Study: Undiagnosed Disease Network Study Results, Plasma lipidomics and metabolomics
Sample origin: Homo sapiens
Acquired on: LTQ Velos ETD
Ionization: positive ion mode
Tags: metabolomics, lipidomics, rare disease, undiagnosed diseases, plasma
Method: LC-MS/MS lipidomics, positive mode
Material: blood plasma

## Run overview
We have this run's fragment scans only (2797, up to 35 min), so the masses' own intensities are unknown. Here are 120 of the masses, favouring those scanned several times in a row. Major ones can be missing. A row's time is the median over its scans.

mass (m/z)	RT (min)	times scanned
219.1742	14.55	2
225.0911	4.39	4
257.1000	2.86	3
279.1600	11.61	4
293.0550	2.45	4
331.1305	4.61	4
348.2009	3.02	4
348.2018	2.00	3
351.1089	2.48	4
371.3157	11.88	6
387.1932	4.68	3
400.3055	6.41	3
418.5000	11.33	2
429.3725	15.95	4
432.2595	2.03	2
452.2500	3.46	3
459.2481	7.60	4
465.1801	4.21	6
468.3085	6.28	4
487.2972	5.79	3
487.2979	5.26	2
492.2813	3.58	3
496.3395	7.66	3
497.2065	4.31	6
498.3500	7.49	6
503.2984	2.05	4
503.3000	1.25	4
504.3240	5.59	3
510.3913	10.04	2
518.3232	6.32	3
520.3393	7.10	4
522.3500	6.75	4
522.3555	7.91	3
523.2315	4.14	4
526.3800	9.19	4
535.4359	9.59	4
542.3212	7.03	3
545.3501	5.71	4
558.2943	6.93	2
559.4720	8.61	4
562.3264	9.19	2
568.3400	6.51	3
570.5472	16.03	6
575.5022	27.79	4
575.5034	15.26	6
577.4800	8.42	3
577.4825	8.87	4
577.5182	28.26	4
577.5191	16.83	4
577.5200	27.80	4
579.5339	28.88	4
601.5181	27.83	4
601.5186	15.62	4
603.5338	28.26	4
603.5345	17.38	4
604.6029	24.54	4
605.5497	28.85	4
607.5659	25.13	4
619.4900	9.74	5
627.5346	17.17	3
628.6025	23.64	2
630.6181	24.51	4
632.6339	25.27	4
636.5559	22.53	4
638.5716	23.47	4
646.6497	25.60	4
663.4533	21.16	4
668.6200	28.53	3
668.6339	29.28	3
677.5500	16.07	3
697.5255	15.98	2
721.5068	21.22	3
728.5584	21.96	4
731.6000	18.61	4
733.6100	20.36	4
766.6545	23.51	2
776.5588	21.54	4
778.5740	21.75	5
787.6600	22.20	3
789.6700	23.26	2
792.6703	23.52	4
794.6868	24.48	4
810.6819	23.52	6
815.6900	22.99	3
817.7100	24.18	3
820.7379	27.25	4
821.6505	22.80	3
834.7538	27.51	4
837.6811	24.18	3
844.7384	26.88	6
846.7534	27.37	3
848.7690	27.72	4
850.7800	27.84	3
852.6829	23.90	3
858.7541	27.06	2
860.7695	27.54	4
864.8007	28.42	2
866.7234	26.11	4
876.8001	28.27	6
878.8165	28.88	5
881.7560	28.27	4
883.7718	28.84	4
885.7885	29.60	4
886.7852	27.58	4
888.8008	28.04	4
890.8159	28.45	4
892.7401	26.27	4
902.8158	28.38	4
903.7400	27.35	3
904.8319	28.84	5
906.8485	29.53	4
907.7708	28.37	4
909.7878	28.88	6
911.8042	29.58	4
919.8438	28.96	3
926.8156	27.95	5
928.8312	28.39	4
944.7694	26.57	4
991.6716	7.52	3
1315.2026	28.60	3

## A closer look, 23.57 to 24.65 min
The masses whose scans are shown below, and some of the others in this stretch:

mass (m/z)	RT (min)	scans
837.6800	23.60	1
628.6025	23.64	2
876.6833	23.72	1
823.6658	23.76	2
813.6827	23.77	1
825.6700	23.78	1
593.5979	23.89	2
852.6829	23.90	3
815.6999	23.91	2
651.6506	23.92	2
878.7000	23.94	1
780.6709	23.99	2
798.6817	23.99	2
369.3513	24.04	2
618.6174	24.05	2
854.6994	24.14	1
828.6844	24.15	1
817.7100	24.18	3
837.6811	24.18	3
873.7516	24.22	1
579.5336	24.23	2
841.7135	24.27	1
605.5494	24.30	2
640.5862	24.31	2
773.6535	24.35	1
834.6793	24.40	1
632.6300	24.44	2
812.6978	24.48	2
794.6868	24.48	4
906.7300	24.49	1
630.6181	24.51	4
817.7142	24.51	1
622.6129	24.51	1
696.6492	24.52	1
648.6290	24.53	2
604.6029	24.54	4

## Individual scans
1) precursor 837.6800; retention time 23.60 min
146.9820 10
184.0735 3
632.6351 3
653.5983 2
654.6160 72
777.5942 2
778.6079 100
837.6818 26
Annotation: Probably SM 42:1;O2, C47H95N2O6P, as [M+Na]+. Confidence 0.87.
Annotated peaks: 146.9820 C2H5NaO4P+; 778.6079 C44H86NNaO6P+; 837.6818 C47H95N2NaO6P+ precursor

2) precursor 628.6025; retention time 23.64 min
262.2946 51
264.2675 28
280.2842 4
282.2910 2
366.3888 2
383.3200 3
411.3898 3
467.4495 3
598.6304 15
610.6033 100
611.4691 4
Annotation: Composition C42H78NO2+; not identified further. This scan alone may not settle the call. Some main peaks are unassigned, so the spectrum may be mixed.

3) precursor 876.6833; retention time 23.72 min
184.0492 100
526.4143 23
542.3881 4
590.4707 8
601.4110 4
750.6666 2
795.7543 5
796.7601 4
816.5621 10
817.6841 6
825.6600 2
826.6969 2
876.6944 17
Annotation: Best ion formula, uncertain: C52H95NO7P+. This scan alone may not settle the call. Confidence 0.83.
Annotated peaks: 590.4707 C36H65NO3P+; 817.6841 C51H94O5P+; 876.6944 C52H95NO7P+ precursor

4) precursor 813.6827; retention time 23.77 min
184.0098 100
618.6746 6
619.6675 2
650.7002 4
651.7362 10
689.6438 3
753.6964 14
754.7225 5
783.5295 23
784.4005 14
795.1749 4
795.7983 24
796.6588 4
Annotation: Best ion formula, uncertain: C47H94N2O6P+. This scan alone may not settle the call.

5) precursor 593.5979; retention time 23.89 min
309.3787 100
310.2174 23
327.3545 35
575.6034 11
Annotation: Best ion formula, uncertain: C38H77N2O2+. This scan alone may not settle the call. Some main peaks are unassigned, so the spectrum may be mixed.

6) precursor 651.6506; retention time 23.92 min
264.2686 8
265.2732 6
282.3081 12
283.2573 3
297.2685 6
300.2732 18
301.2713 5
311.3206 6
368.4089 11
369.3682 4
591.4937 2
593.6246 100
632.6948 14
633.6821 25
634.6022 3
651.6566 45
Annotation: Likely inorganic or metal-containing ion. This scan alone may not settle the call. Confidence 0.78.

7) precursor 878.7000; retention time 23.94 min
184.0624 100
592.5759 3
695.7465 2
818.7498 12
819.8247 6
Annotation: Best ion formula, uncertain: C52H97NO7P+. This scan alone may not settle the call. Some main peaks are unassigned, so the spectrum may be mixed.

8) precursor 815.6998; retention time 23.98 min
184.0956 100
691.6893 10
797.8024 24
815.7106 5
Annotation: Best ion formula, uncertain: C47H96N2O6P+. This scan alone may not settle the call.

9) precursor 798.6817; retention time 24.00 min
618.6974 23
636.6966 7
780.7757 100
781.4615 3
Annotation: Composition C47H92NO8+; not identified further. This scan alone may not settle the call. Some main peaks are unassigned, so the spectrum may be mixed.

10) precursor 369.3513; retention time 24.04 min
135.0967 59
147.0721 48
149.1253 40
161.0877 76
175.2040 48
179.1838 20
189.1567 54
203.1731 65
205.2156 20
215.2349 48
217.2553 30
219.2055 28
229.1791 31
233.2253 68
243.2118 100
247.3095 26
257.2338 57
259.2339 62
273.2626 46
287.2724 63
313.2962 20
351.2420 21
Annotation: Best ion formula, uncertain: C27H45+. Some main peaks are unassigned, so the spectrum may be mixed.

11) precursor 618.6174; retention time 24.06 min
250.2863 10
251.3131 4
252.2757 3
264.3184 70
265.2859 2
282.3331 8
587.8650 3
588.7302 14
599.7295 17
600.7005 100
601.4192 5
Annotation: Composition C41H80NO2+; not identified further. This scan alone may not settle the call. Some main peaks are unassigned, so the spectrum may be mixed.

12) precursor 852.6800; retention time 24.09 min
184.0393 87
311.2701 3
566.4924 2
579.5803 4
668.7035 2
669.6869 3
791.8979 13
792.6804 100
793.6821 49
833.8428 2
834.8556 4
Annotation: Best ion formula, uncertain: C50H95NO7P+. This scan alone may not settle the call. Confidence 0.72.
Annotated peaks: 184.0393 C11H6NO2+

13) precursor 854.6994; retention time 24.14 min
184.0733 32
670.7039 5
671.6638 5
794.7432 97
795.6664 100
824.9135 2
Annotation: Probably PC O-42:3, C50H96NO7P, as [M+H]+. This scan alone may not settle the call. Confidence 0.75.
Annotated peaks: 184.0733 C5H15NO4P+; 795.6664 C48H92O6P+

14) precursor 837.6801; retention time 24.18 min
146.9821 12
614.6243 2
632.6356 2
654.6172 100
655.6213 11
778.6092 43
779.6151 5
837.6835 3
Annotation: Probably SM 42:1;O2, C47H95N2O6P, as [M+Na]+. Confidence 0.82.
Annotated peaks: 146.9821 C2H5NaO4P+; 778.6092 C44H86NNaO6P+; 837.6835 C47H95N2NaO6P+ precursor

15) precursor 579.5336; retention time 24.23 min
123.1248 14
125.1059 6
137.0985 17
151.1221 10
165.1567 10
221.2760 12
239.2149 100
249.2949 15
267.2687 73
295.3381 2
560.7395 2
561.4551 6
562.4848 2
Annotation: Composition C37H71O4+; not identified further. This scan alone may not settle the call.

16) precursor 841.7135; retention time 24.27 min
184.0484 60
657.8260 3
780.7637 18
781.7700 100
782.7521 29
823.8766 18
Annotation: Composition C49H98N2O6P+; not identified further. This scan alone may not settle the call. Some main peaks are unassigned, so the spectrum may be mixed.

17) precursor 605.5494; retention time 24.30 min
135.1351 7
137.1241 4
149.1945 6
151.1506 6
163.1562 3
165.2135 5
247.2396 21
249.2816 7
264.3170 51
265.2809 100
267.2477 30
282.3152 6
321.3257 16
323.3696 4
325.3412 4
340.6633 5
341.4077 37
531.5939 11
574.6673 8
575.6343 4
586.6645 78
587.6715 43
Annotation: Best ion formula, uncertain: C39H73O4+. Some main peaks are unassigned, so the spectrum may be mixed.

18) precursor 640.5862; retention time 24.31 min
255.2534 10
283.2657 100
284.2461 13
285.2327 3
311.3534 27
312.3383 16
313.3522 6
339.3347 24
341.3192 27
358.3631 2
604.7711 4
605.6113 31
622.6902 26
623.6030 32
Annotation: Best ion formula, uncertain: C39H78NO5+.

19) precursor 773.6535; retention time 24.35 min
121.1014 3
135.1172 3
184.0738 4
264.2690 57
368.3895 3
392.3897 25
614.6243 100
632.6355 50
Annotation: Probably PE-Cer 42:1;O2, C44H89N2O6P, as [M+H]+. Confidence 0.73.
Annotated peaks: 184.0738 C5H15NO4P+; 264.2690 C18H34N+; 392.3897 C26H50NO+; 614.6243 C42H80NO+; 632.6355 C42H82NO2+

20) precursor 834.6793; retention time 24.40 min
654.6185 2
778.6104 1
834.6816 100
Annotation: Lipid HexCer 42:1;O2 (C48H93NO8, [M+Na]+); chains and positions are not fixed. Another ion of the same compound would help confirm this. Confidence 0.93.
Annotated peaks: 654.6185 C42H81NNaO2+; 834.6816 C48H93NNaO8+ precursor

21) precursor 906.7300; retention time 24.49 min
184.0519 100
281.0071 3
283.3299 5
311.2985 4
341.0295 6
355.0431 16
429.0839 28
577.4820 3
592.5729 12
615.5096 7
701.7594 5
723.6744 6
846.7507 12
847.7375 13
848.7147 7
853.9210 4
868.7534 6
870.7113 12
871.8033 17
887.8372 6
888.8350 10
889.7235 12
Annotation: Probably PC O-46:5, C54H100NO7P, as [M+H]+. This scan alone may not settle the call. Confidence 0.71.
Annotated peaks: 615.5096 C36H72O5P+; 870.7113 C54H97NO5P+

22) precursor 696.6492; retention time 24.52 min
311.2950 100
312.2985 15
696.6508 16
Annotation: Best ion formula, uncertain: C43H86NO5+. Confidence 0.61.
Chance of each structure for C43H86NO5 [M]+: 2-hydroxyethyl-methyl-bis(2-octadecanoyloxyethyl)azanium, CCCCCCCCCCCCCCCCCC(=O)OCC[N+](C)(CCO)CCOC(=O)CCCCCCCCCCCCCCCCC (0.48); other (0.52)
Annotated peaks: 311.2950 C20H39O2+; 696.6508 C43H86NO5+ precursor

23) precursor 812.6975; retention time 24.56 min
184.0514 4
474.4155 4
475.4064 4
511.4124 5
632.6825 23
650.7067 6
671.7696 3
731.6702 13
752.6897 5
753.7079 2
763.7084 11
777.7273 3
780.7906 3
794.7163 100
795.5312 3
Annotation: Appears at about the same time as scan 20, and the two masses fit one molecule, C48H93NO8, as [M+Na]+ there and [M+H]+ here. The ion is then C48H94NO8+.

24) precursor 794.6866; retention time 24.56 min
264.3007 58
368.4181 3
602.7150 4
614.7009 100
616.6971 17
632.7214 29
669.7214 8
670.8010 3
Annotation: Composition C48H92NO7+; not identified further. This scan alone may not settle the call. Some main peaks are unassigned, so the spectrum may be mixed.

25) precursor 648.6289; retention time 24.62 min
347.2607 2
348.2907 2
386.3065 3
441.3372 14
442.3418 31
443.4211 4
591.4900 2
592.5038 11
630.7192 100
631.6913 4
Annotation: Best ion formula, uncertain: C42H82NO3+. Another ion of the same compound would help confirm this. Some main peaks are unassigned, so the spectrum may be mixed.

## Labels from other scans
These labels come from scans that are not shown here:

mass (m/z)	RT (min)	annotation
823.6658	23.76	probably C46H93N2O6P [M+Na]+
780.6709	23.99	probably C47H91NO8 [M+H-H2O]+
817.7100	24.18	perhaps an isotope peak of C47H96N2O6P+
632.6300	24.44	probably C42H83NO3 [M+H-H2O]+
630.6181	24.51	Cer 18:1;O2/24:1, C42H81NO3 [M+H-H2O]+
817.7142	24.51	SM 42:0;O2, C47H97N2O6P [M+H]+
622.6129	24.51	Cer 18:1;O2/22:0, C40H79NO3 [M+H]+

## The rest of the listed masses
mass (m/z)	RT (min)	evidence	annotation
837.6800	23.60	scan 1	likely SM 42:1;O2, C47H95N2O6P [M+Na]+
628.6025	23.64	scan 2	probably C42H78NO2+ (the spectrum may be mixed)
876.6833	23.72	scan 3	tentatively C52H95NO7P+
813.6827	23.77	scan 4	tentatively C47H94N2O6P+
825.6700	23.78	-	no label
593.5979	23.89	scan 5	tentatively C38H77N2O2+ (the spectrum may be mixed)
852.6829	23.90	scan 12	tentatively C50H95NO7P+
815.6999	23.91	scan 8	tentatively C47H96N2O6P+
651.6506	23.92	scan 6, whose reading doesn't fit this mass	no label
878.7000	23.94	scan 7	tentatively C52H97NO7P+ (the spectrum may be mixed)
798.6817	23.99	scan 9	probably C47H92NO8+ (the spectrum may be mixed)
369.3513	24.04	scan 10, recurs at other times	tentatively C27H45+ (the spectrum may be mixed) (perhaps background, or a peak's tail)
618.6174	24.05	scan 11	probably C41H80NO2+ (the spectrum may be mixed)
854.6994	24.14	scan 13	likely PC O-42:3, C50H96NO7P [M+H]+
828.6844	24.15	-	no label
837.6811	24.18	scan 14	likely SM 42:1;O2, C47H95N2O6P [M+Na]+
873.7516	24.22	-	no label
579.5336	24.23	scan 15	probably C37H71O4+
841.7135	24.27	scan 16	probably C49H98N2O6P+ (the spectrum may be mixed)
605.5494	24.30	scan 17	tentatively C39H73O4+ (the spectrum may be mixed)
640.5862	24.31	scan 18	tentatively C39H78NO5+
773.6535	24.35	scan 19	likely PE-Cer 42:1;O2, C44H89N2O6P [M+H]+
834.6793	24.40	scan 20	likely HexCer 42:1;O2, C48H93NO8 [M+Na]+
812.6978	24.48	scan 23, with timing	probably [M+H]+ of the molecule that gives 834.6793 (likely HexCer 42:1;O2)
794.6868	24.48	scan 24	probably C48H92NO7+ (the spectrum may be mixed)
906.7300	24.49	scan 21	likely PC O-46:5, C54H100NO7P [M+H]+
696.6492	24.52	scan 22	tentatively C43H86NO5+
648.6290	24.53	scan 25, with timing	probably [M+H]+ of the molecule that gives 630.6181 (Cer 18:1;O2/24:1)
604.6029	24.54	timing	probably [M+H-H2O]+ of the molecule that gives 622.6129 (Cer 18:1;O2/22:0)

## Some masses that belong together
- At 24.40 min, 2 masses probably come from one molecule, likely HexCer 42:1;O2 (C48H93NO8): 834.6793 [M+Na]+ and 812.6978 [M+H]+.
- At 24.51 min, 2 masses probably come from one molecule, Cer 18:1;O2/24:1 (C42H81NO3): 630.6181 [M+H-H2O]+ and 648.6290 [M+H]+.
- At 24.51 min, 2 masses probably come from one molecule, Cer 18:1;O2/22:0 (C40H79NO3): 622.6129 [M+H]+ and 604.6029 [M+H-H2O]+.